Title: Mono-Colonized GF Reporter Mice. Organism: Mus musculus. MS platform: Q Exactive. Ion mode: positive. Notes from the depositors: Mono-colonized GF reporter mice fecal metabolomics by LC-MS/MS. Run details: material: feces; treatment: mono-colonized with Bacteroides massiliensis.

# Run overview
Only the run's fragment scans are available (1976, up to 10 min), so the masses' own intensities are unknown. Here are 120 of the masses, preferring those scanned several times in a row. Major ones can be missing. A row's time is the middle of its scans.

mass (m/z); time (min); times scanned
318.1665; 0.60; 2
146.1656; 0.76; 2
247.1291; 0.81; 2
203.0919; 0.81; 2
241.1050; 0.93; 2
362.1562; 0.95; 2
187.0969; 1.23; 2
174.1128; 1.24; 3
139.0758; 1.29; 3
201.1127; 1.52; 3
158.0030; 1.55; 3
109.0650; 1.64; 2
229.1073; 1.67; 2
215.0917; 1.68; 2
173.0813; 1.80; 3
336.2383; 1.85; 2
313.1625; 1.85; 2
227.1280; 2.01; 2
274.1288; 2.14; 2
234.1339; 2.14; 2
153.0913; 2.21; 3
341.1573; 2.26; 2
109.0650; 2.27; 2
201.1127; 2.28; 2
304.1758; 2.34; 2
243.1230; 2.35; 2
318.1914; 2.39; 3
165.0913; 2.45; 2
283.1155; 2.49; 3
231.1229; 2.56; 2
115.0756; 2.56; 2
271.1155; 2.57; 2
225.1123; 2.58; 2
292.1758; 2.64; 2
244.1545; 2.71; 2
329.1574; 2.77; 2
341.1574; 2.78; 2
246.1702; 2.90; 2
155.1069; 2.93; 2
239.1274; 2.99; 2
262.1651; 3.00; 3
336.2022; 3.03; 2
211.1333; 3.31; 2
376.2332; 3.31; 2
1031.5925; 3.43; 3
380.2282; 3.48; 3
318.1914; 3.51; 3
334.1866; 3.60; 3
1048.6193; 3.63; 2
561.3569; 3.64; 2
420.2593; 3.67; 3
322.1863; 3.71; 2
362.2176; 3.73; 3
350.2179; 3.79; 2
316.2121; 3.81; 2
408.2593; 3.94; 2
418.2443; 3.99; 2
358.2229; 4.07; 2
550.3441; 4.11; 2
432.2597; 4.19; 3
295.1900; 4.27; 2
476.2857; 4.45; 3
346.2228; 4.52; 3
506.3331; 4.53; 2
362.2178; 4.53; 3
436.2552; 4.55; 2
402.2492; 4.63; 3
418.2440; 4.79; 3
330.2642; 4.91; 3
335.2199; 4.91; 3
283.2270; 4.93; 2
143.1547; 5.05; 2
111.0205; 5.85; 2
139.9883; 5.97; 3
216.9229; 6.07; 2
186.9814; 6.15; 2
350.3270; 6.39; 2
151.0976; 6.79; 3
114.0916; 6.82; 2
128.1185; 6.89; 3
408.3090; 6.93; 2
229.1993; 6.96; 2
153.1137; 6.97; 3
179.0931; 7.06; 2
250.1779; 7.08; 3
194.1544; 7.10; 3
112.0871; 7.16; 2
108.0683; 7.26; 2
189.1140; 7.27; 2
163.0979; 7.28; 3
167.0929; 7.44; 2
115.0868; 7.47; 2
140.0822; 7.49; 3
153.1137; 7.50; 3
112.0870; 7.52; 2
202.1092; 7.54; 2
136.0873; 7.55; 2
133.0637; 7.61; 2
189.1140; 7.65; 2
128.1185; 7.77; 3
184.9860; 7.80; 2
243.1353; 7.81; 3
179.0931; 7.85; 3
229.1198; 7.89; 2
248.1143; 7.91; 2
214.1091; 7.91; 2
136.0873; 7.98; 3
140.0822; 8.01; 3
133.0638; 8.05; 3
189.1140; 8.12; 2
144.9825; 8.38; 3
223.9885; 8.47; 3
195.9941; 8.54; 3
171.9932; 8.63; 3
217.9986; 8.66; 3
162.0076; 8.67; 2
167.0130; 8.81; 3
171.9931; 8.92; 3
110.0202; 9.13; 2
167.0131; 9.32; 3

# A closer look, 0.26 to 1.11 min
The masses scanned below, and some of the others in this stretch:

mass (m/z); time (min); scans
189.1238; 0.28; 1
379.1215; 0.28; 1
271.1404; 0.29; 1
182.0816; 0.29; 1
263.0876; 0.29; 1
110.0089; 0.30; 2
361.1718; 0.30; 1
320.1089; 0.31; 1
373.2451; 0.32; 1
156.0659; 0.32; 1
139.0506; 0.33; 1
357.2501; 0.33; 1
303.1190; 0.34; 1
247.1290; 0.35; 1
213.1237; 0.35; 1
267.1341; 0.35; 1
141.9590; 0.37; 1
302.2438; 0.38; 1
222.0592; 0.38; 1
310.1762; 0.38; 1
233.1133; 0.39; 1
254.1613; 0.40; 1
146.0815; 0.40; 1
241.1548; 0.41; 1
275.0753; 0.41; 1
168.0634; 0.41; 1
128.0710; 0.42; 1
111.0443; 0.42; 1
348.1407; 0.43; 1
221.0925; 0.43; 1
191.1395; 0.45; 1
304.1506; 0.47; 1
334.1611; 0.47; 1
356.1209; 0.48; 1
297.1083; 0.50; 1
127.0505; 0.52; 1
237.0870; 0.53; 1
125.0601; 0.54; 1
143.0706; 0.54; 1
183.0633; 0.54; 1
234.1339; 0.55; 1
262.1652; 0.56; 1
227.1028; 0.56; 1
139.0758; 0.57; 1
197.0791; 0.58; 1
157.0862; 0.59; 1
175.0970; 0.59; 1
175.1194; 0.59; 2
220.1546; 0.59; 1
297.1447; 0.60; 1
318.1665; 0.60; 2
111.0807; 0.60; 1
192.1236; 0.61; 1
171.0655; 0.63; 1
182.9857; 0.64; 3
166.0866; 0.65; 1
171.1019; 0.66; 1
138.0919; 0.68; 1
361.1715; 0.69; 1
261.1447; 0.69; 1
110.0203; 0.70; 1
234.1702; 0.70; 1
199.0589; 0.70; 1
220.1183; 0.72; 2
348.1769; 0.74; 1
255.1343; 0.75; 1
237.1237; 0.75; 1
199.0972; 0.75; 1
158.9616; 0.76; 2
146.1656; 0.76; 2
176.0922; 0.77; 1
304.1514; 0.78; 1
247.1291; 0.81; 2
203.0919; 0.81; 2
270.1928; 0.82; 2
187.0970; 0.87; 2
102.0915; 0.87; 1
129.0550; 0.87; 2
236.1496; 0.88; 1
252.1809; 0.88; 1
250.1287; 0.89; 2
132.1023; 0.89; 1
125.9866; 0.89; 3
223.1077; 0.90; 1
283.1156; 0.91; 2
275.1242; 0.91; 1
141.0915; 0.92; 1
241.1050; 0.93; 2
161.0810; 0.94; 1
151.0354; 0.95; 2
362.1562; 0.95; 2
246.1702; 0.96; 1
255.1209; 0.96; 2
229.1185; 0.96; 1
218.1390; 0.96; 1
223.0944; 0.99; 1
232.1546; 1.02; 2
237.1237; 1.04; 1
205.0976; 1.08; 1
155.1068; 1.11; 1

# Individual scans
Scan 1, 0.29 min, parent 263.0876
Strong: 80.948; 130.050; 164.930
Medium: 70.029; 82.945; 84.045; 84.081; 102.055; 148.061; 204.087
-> The ion is C9H15N2O7+.
Annotated peaks: 204.087 = C8H14NO5+ loss of CHNO2 | 148.061 = C5H10NO4+ loss of C4H5NO3 | 130.050 = C5H8NO3+ loss of C4H7NO4 | 102.055 = C4H8NO2+ loss of C5H7NO5 | 84.081 = C5H10N+ loss of C4H5NO7 | 84.045 = C4H6NO+ loss of C5H9NO6 | 70.029 = C3H4NO+ loss of C6H11NO6

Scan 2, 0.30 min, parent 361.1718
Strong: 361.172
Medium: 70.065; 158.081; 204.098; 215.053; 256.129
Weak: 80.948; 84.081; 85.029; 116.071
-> Ion C14H25N4O7+, likely [M+H]+ of C14H24N4O7; structure open.
Annotated peaks: 361.172 = C14H25N4O7+ precursor | 256.129 = C11H18N3O4+ loss of C3H7NO3 | 204.098 = C7H14N3O4+ loss of C7H11NO3 | 158.081 = C7H12NO3+ | 116.071 = C5H10NO2+ | 85.029 = C4H5O2+ | 84.081 = C5H10N+ | 70.065 = C4H8N+
Ranked candidates for C14H24N4O7 [M+H]+: CC(=O)NC(CCCN=C1NC(=O)C(CC(O)C(O)CO)N1)C(=O)O (in silico), p=0.16 | none of these, p=0.84

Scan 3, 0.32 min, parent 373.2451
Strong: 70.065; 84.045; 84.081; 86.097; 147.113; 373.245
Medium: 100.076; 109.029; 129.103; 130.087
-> Ion formula probably C17H33N4O5+. A better scan would help confirm this.
Annotated peaks: 373.245 = C17H33N4O5+ precursor | 147.113 = C6H15N2O2+ | 130.087 = C6H12NO2+ | 129.103 = C6H13N2O+ | 109.029 = C6H5O2+ | 100.076 = C5H10NO+ | 86.097 = C5H12N+ | 84.081 = C5H10N+ | 84.045 = C4H6NO+ | 70.065 = C4H8N+

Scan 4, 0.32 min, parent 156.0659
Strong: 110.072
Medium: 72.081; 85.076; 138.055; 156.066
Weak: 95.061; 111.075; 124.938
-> Ion formula probably C7H10NO3+. May be an in-source fragment.

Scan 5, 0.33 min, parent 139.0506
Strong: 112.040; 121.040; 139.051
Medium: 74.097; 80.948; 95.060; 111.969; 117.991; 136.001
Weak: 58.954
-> Ion C6H7N2O2+, likely [M+H]+ of C6H6N2O2; structure open.
Annotated peaks: 139.051 = C6H7N2O2+ precursor | 121.040 = C6H5N2O+ loss of H2O | 112.040 = C5H6NO2+ loss of HCN | 95.060 = C5H7N2+ loss of CO2
Ranked candidates for C6H6N2O2 [M+H]+: 2-aminonicotinic acid, Nc1ncccc1C(=O)O, p=0.08 | Urocanic acid, O=C(O)C=Cc1cnc[nH]1, p=0.08 | none of these, p=0.84

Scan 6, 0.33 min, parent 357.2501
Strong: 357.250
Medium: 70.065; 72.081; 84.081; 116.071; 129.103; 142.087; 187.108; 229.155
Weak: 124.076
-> Ion formula probably C17H33N4O4+. A better scan would help confirm this.
Annotated peaks: 357.250 = C17H33N4O4+ precursor | 229.155 = C11H21N2O3+ loss of C6H12N2O | 187.108 = C8H15N2O3+ loss of C9H18N2O | 142.087 = C7H12NO2+ | 129.103 = C6H13N2O+ | 124.076 = C7H10NO+ | 116.071 = C5H10NO2+ | 84.081 = C5H10N+ | 72.081 = C4H10N+ | 70.065 = C4H8N+
Ranked candidates for C17H32N4O4 [M+H]+: Lys-Leu-Pro, CC(C)CC(NC(=O)C(N)CCCCN)C(=O)N1CCCC1C(=O)O, p=0.10 | Lys-Ile-Pro, CCC(C)C(NC(=O)C(N)CCCCN)C(=O)N1CCCC1C(=O)O, p=0.06 | Ile-Lys-Pro, CCC(C)C(N)C(=O)NC(CCCCN)C(=O)N1CCCC1C(=O)O, p=0.05 | Leu-Lys-Pro, CC(C)CC(N)C(=O)NC(CCCCN)C(=O)N1CCCC1C(=O)O, p=0.04 | none of these, p=0.75

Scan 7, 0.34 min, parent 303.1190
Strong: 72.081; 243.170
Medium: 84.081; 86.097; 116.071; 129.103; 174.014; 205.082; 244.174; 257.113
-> Ion C12H19N2O7+, likely [M+H]+ of C12H18N2O7; structure open.
Annotated peaks: 257.113 = C11H17N2O5+ loss of CH2O2 | 205.082 = C7H13N2O5+ loss of C5H6O2 | 129.103 = C6H13N2O+ loss of C6H6O6 | 116.071 = C5H10NO2+ loss of C7H9NO5 | 86.097 = C5H12N+ | 84.081 = C5H10N+ | 72.081 = C4H10N+

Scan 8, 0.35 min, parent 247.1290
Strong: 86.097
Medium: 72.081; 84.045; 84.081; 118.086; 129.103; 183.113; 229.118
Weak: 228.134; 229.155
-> Ion C10H19N2O5+, likely [M+H]+ of C10H18N2O5; structure open. Likely class: Carboxylic acids and derivatives.
Annotated peaks: 229.118 = C10H17N2O4+ loss of H2O | 183.113 = C9H15N2O2+ loss of CH2O2 + H2O | 129.103 = C6H13N2O+ loss of C4H6O4 | 118.086 = C5H12NO2+ loss of C5H7NO3 | 86.097 = C5H12N+ loss of C5H7NO5 | 84.081 = C5H10N+ loss of C5H9NO5 | 84.045 = C4H6NO+ loss of C6H13NO4 | 72.081 = C4H10N+ loss of C6H9NO5
Ranked candidates for C10H18N2O5 [M+H]+: Ile-Asp, CCC(C)C(N)C(=O)NC(CC(=O)O)C(=O)O, p=0.13 | Leu-Asp, CC(C)CC(N)C(=O)NC(CC(=O)O)C(=O)O, p=0.11 | Asp-Ile, CCC(C)C(NC(=O)C(N)CC(=O)O)C(=O)O, p=0.07 | none of these, p=0.69

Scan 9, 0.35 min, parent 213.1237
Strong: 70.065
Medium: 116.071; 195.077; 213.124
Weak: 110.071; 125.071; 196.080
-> Likely Pro-Pro, O=C(O)C1CCCN1C(=O)C1CCCN1 or a close isomer (C10H16N2O3, [M+H]+). Likely class: Carboxylic acids and derivatives.
Annotated peaks: 213.124 = C10H17N2O3+ precursor | 125.071 = C6H9N2O+ loss of C4H8O2 | 116.071 = C5H10NO2+ loss of C5H7NO | 70.065 = C4H8N+ loss of C6H9NO3

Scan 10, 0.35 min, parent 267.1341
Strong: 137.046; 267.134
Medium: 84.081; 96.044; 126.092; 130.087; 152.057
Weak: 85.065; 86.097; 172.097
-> The ion is C13H19N2O4+. A better scan would help confirm this.

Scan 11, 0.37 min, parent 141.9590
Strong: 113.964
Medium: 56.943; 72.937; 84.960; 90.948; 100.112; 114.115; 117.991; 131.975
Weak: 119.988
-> Likely inorganic or metal-containing ion.

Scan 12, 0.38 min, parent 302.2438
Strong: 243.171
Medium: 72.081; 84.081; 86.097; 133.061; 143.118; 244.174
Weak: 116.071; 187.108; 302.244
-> Ion formula probably C15H32N3O3+. A better scan would help confirm this.
Annotated peaks: 302.244 = C15H32N3O3+ precursor | 243.171 = C12H23N2O3+ loss of C3H9N | 187.108 = C8H15N2O3+ loss of C7H17N | 143.118 = C7H15N2O+ loss of C8H17NO2 | 133.061 = C4H9N2O3+ loss of C11H23N | 116.071 = C5H10NO2+ loss of C10H22N2O | 86.097 = C5H12N+ | 84.081 = C5H10N+ | 72.081 = C4H10N+

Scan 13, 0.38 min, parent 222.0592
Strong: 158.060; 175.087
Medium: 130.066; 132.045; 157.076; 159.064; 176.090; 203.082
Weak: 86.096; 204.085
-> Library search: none. No formula scored well. Small ions: 130.066 C9H8N+. Often a marker: 130.066 (indole methylene); isomers are possible.

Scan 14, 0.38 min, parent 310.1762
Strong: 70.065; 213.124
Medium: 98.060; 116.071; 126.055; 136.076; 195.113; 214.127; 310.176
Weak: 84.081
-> Likely Pro-Pro-Pro, O=C(O)C1CCCN1C(=O)C1CCCN1C(=O)C1CCCN1 or a close isomer (C15H23N3O4, [M+H]+). Likely class: Polypeptides.
Annotated peaks: 310.176 = C15H24N3O4+ precursor | 213.124 = C10H17N2O3+ loss of C5H7NO | 195.113 = C10H15N2O2+ loss of C5H9NO2 | 136.076 = C8H10NO+ loss of C7H14N2O3 | 126.055 = C6H8NO2+ loss of C9H16N2O2 | 116.071 = C5H10NO2+ loss of C10H14N2O2 | 98.060 = C5H8NO+ | 84.081 = C5H10N+ | 70.065 = C4H8N+

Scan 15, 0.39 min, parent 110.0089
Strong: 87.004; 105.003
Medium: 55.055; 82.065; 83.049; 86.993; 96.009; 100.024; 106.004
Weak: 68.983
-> Likely magnesium adduct ion: MgC3H4NO2+.

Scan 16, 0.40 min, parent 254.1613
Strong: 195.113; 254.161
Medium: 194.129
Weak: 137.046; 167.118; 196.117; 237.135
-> Tentatively Verpacamide A, NC(N)=NCCCC1NC(=O)C2CCCN2C1=O or a related isomer (C11H19N5O2, [M+H]+). Likely class: Carboxylic acids and derivatives.
Annotated peaks: 254.161 = C11H20N5O2+ precursor | 237.135 = C11H17N4O2+ loss of NH3 | 195.113 = C10H15N2O2+ loss of CH5N3 | 194.129 = C10H16N3O+ loss of CH4N2O | 167.118 = C9H15N2O+ loss of C2H5N3O | 137.046 = C5H5N4O+ loss of C6H15NO

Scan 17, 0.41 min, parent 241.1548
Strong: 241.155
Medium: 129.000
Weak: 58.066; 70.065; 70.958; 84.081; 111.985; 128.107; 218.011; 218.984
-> Ion formula probably C12H21N2O3+. A better scan would help confirm this.

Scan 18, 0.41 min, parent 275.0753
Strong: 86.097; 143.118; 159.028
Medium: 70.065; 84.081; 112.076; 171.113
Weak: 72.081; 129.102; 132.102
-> Likely Deoxyinosine, O=c1[nH]cnc2c1ncn2C1CC(O)C(CO)O1 (C10H12N4O4, [M+Na]+).

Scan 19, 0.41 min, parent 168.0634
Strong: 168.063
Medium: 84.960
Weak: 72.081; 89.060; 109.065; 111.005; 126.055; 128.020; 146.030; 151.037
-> The ion is C6H11NNaO3+. This ion alone may not settle the call.

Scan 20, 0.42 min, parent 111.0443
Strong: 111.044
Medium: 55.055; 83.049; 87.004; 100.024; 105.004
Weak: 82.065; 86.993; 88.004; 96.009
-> Ion C6H7O2+, likely [M+H]+ of C6H6O2; structure open.

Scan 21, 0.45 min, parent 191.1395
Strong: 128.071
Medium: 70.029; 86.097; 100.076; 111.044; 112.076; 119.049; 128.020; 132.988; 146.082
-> Ion C8H19N2O3+, likely [M+NH4]+ of C8H15NO3; structure open.
Annotated peaks: 146.082 = C6H12NO3+ loss of C2H7N | 128.071 = C6H10NO2+ | 112.076 = C6H10NO+ | 100.076 = C5H10NO+ loss of C3H9NO2 | 86.097 = C5H12N+ loss of C3H7NO3 | 70.029 = C3H4NO+

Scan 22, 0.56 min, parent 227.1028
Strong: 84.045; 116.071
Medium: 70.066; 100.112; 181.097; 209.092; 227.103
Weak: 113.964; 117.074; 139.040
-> Ion C10H15N2O4+, likely [M+H]+ of C10H14N2O4; structure open. Likely class: Carboxylic acids and derivatives.
Annotated peaks: 227.103 = C10H15N2O4+ precursor | 209.092 = C10H13N2O3+ loss of H2O | 181.097 = C9H13N2O2+ loss of CH2O2 | 139.040 = C7H7O3+ loss of C3H8N2O | 116.071 = C5H10NO2+ loss of C5H5NO2 | 84.045 = C4H6NO+ loss of C6H9NO3 | 70.066 = C4H8N+ loss of C6H7NO4

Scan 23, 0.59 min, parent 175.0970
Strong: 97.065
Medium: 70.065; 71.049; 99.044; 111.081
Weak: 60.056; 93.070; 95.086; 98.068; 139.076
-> C8H15O4+ fits the precursor's mass; [M+H]+ of C8H14O4. Structure not assigned.
Annotated peaks: 139.076 = C8H11O2+ loss of 2 H2O | 111.081 = C7H11O+ loss of CH2O2 + H2O | 99.044 = C5H7O2+ loss of C3H8O2 | 97.065 = C6H9O+ loss of C2H6O3 | 95.086 = C7H11+ loss of CH4O4 | 93.070 = C7H9+ | 71.049 = C4H7O+ loss of C4H8O3

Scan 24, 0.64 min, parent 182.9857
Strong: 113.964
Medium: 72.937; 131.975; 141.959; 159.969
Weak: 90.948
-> Likely inorganic or metal-containing ion.

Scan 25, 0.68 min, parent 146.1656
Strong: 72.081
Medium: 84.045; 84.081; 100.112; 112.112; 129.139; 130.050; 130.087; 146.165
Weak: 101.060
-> Likely spermidine, NCCCCNCCCN (C7H19N3, [M+H]+). Likely class: Organonitrogen compounds.
Annotated peaks: 146.165 = C7H20N3+ precursor | 129.139 = C7H17N2+ loss of NH3 | 100.112 = C6H14N+ loss of CH6N2 | 72.081 = C4H10N+ (piece *CCCCN)
Ranked candidates for C7H19N3 [M+H]+: spermidine, NCCCCNCCCN, p=0.86 | none of these, p=0.14

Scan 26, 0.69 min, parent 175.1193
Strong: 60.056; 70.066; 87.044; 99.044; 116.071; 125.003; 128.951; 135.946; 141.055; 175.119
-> The ion is C6H15N4O2+.

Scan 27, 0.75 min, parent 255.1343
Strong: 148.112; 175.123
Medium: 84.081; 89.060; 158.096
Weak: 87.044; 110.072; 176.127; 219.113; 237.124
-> [M+H]+ of C12H18N2O4; best candidate, uncertain: pyrraline, NC(CCCCn1c(C=O)ccc1CO)C(=O)O. Likely class: Carboxylic acids and derivatives.
Annotated peaks: 237.124 = C12H17N2O3+ loss of H2O | 219.113 = C12H15N2O2+ loss of 2 H2O | 175.123 = C11H15N2+ loss of CH4O4 | 158.096 = C11H12N+ | 148.112 = C10H14N+ loss of C2H5NO4 | 89.060 = C4H9O2+ loss of C8H10N2O2 | 87.044 = C4H7O2+ loss of C8H12N2O2 | 84.081 = C5H10N+ loss of C7H9NO4
Ranked candidates for C12H18N2O4 [M+H]+: pyrraline, NC(CCCCn1c(C=O)ccc1CO)C(=O)O, p=0.54 | none of these, p=0.46

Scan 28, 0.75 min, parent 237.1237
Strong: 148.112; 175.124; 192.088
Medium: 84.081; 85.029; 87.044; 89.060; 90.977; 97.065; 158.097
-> Comes out with scan 27, and together they fit one molecule, C12H18N2O4, as [M+H]+ there and [M+H-H2O]+ here. That would make the ion C12H17N2O3+.
Annotated peaks: 175.124 = C11H15N2+ loss of CH2O3 | 158.097 = C11H12N+ loss of CH5NO3 | 148.112 = C10H14N+ loss of C2H3NO3 | 97.065 = C6H9O+ loss of C6H8N2O2 | 87.044 = C4H7O2+ loss of C8H10N2O | 85.029 = C4H5O2+ loss of C8H12N2O | 84.081 = C5H10N+ loss of C7H7NO3
Ranked candidates for C12H18N2O4 [M+H-H2O]+: pyrraline, NC(CCCCn1c(C=O)ccc1CO)C(=O)O, p=0.23 | none of these, p=0.77

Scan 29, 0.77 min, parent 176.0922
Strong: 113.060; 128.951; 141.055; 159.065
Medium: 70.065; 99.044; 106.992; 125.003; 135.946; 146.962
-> The ion is C7H14NO4+.
Annotated peaks: 159.065 = C7H11O4+ loss of NH3 | 141.055 = C7H9O3+ loss of H2O + NH3 | 113.060 = C6H9O2+ loss of CH5NO2 | 99.044 = C5H7O2+ loss of C2H7NO2

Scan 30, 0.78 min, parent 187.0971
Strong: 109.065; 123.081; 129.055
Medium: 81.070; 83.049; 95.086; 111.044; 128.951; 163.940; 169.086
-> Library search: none. No formula scored well. Precursor loses H2O to 169.086. Small ions: 129.055 C6H9O3+, 111.044 C6H7O2+, 109.065 C7H9O+, 95.086 C7H11+, 83.049 C5H7O+, 81.070 C6H9+.

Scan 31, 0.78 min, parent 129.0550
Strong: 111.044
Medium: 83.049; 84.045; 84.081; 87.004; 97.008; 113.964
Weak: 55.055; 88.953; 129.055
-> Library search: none. No formula scored well. Precursor loses H2O to 111.044, CH2O2 to 83.049. Small ions: 111.044 C6H7O2+, 84.045 C4H6NO+, 83.049 C5H7O+, 55.055 C4H7+. Often a marker: 84.045 (glutamate or glutamine fragment); isomers are possible.

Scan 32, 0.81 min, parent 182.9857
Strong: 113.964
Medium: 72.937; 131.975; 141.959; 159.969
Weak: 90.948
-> Likely inorganic or metal-containing ion.

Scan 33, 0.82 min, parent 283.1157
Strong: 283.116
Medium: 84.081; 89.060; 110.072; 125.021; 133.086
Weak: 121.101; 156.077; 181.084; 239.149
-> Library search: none. Candidate ion formulas, none certain: C10H15N6O4+, score 0.11. Small ions: 156.077 C6H10N3O2+, 133.086 C6H13O3+, 110.072 C5H8N3+, 89.060 C4H9O2+, 84.081 C5H10N+. Often a marker: 133.086 (polyethylene glycol unit), 110.072 (histidine immonium), 89.060 (polyethylene glycol unit); isomers are possible.

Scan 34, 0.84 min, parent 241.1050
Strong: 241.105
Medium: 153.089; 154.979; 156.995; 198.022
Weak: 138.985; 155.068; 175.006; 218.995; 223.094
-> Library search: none. No formula scored well. Precursor loses H2O to 223.094.

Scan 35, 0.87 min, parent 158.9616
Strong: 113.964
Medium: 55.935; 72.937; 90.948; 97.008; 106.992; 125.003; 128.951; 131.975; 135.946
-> Likely salt cluster ion.

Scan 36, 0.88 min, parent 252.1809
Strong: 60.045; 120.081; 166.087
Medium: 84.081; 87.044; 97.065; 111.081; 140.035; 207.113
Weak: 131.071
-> Ion formula probably C11H26NO5+.
Annotated peaks: 131.071 = C6H11O3+ | 120.081 = C8H10N+ | 111.081 = C7H11O+ | 97.065 = C6H9O+ | 87.044 = C4H7O2+ | 84.081 = C5H10N+ | 60.045 = C2H6NO+ loss of C9H20O4

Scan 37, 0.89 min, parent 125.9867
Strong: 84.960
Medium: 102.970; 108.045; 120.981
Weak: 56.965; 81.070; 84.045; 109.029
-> Likely calcium adduct ion: CaC3H4NO2+.

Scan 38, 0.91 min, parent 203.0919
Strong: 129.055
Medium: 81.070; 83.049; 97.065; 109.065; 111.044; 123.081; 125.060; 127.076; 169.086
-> Ion formula probably C9H15O5+. A better scan would help confirm this.
Annotated peaks: 129.055 = C6H9O3+ loss of C3H6O2 | 127.076 = C7H11O2+ loss of C2H4O3 | 125.060 = C7H9O2+ loss of C2H6O3 | 111.044 = C6H7O2+ loss of C3H8O3 | 109.065 = C7H9O+ loss of C2H6O4 | 97.065 = C6H9O+ loss of C3H6O4 | 83.049 = C5H7O+ loss of C4H8O4 | 81.070 = C6H9+ loss of C3H6O5

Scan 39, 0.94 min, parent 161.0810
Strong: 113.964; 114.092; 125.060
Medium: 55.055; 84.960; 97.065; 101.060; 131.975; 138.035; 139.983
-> Ion C7H13O4+, likely [M+H]+ of C7H12O4; structure open. Much of the strong signal is not assigned to this ion.

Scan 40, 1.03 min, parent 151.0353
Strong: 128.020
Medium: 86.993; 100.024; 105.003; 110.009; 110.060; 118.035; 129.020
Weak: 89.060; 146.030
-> Likely magnesium adduct ion: MgC5H7N2O2+.

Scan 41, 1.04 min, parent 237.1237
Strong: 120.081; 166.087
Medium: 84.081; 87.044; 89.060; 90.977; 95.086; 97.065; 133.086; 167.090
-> Ion C12H17N2O3+, likely [M+H]+ of C12H16N2O3; structure open.
Annotated peaks: 166.087 = C9H12NO2+ loss of C3H5NO | 120.081 = C8H10N+ loss of C4H7NO3 | 97.065 = C6H9O+ loss of C6H8N2O2 | 95.086 = C7H11+ loss of C5H6N2O3 | 87.044 = C4H7O2+ loss of C8H10N2O | 84.081 = C5H10N+ loss of C7H7NO3
Ranked candidates for C12H16N2O3 [M+H]+: Ala-phe, CC(N)C(=O)NC(Cc1ccccc1)C(=O)O, p=0.20 | beta-Ala-Phe, NCCC(=O)NC(Cc1ccccc1)C(=O)O, p=0.05 | none of these, p=0.75

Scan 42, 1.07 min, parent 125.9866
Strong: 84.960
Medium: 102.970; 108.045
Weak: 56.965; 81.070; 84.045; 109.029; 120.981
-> Likely calcium adduct ion: CaC3H4NO2+.

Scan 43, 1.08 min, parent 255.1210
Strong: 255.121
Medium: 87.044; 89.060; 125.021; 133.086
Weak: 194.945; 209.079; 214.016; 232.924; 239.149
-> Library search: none. No formula scored well. Precursor loses C2H6O to 209.079. Small ions: 133.086 C6H13O3+, 89.060 C4H9O2+, 87.044 C4H7O2+. Often a marker: 133.086 (polyethylene glycol unit), 89.060 (polyethylene glycol unit); isomers are possible.

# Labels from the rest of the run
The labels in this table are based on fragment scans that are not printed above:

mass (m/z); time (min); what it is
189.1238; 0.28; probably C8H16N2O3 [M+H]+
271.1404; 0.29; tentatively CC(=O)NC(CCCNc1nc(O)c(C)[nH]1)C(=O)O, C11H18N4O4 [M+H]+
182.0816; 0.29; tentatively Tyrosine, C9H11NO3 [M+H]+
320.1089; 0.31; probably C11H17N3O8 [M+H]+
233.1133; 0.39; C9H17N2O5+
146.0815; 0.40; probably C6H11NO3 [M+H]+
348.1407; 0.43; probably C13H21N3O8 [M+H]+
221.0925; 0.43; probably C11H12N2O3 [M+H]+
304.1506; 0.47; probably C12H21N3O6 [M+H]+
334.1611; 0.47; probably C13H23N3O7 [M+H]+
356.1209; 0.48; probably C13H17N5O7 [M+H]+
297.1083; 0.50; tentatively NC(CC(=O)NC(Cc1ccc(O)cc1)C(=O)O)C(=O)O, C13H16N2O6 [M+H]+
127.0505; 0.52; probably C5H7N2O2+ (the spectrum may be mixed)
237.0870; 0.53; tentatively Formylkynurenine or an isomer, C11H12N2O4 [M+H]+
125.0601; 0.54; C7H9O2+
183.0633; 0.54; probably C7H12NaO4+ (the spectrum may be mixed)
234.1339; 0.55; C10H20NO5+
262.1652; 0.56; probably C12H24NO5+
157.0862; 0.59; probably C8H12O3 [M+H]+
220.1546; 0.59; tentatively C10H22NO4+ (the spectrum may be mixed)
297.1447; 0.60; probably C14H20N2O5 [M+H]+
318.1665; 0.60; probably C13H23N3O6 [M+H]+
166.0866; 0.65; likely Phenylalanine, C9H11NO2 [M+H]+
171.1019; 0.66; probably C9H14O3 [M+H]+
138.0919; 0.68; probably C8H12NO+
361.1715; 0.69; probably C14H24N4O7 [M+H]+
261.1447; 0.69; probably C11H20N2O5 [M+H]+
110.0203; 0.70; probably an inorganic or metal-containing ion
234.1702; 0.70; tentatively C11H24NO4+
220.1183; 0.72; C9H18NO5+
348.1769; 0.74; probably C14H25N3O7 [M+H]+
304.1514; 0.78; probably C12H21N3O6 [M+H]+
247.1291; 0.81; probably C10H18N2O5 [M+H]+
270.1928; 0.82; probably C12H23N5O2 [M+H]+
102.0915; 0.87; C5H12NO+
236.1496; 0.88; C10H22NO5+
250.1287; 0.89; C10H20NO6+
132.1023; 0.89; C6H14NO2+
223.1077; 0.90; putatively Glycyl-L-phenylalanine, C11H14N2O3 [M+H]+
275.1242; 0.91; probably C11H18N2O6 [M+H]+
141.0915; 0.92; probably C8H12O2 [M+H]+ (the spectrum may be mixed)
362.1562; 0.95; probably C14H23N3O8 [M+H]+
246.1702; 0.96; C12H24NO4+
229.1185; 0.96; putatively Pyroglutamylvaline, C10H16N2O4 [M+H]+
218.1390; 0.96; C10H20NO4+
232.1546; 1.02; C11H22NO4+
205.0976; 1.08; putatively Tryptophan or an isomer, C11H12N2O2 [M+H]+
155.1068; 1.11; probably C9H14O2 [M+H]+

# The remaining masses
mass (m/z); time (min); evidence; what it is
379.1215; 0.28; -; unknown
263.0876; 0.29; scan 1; C9H15N2O7+
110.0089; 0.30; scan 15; probably a magnesium adduct ion
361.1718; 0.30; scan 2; probably C14H24N4O7 [M+H]+
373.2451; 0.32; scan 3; tentatively C17H33N4O5+
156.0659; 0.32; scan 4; tentatively C7H10NO3+
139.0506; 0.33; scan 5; probably C6H6N2O2 [M+H]+
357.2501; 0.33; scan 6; tentatively C17H33N4O4+
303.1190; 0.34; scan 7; probably C12H18N2O7 [M+H]+
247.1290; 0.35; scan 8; probably C10H18N2O5 [M+H]+
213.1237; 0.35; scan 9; likely Pro-Pro or an isomer, C10H16N2O3 [M+H]+
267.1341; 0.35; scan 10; probably C13H19N2O4+
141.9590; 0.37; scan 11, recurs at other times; probably an inorganic or metal-containing ion (perhaps background, or a peak's tail)
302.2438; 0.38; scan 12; tentatively C15H32N3O3+
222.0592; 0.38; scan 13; unknown
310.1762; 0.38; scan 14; likely Pro-Pro-Pro or an isomer, C15H23N3O4 [M+H]+
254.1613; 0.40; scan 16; tentatively Verpacamide A or an isomer, C11H19N5O2 [M+H]+
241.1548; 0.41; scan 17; tentatively C12H21N2O3+
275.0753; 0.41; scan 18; likely Deoxyinosine, C10H12N4O4 [M+Na]+
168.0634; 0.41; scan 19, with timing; probably [M+Na]+ of the molecule that gives 146.0815 (C6H11NO3)
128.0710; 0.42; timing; probably [M+NH4]+ of the molecule that gives 111.0443 (C6H6O2)
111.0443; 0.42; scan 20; probably C6H6O2 [M+H]+
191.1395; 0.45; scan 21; probably C8H15NO3 [M+NH4]+
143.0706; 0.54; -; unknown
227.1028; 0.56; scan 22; probably C10H14N2O4 [M+H]+
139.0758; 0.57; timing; probably [M+H-2H2O]+ of the molecule that gives 175.0970 (C8H14O4)
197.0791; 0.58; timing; probably [M+Na]+ of the molecule that gives 175.0970 (C8H14O4)
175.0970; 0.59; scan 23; probably C8H14O4 [M+H]+
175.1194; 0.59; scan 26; probably C6H15N4O2+
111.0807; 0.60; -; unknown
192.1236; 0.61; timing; probably [M+NH4]+ of the molecule that gives 175.0970 (C8H14O4)
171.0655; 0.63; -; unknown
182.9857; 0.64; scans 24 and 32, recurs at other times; probably an inorganic or metal-containing ion (perhaps background, or a peak's tail)
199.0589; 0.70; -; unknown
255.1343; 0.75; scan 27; tentatively pyrraline, C12H18N2O4 [M+H]+
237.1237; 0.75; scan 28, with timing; probably [M+H-H2O]+ of the molecule that gives 255.1343 (tentatively pyrraline)
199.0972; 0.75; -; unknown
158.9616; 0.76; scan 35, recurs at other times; probably a salt cluster ion (perhaps background, or a peak's tail)
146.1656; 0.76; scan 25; likely spermidine, C7H19N3 [M+H]+
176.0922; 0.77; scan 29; C7H14NO4+
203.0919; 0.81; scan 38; tentatively C9H15O5+
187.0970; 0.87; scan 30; unknown
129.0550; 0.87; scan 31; unknown
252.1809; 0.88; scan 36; tentatively C11H26NO5+
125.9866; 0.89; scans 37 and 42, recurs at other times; probably a calcium adduct ion (perhaps background, or a peak's tail)
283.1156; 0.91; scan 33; unknown
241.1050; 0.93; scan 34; unknown
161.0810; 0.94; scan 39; probably C7H12O4 [M+H]+ (the spectrum may be mixed)
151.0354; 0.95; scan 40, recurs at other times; probably a magnesium adduct ion (perhaps background, or a peak's tail)
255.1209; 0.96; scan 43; unknown
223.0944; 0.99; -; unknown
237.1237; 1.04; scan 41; probably C12H16N2O3 [M+H]+

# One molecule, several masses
- At 0.40 min, 2 masses probably come from one molecule, C6H11NO3: 146.0815 [M+H]+ and 168.0634 [M+Na]+.
- At 0.42 min, 2 masses probably come from one molecule, C6H6O2: 111.0443 [M+H]+ and 128.0710 [M+NH4]+.
- At 0.59 min, 4 masses probably come from one molecule, C8H14O4: 175.0970 [M+H]+, 197.0791 [M+Na]+, 192.1236 [M+NH4]+ and 139.0758 [M+H-2H2O]+.
- At 0.75 min, 2 masses probably come from one molecule, tentatively pyrraline (C12H18N2O4): 255.1343 [M+H]+ and 237.1237 [M+H-H2O]+.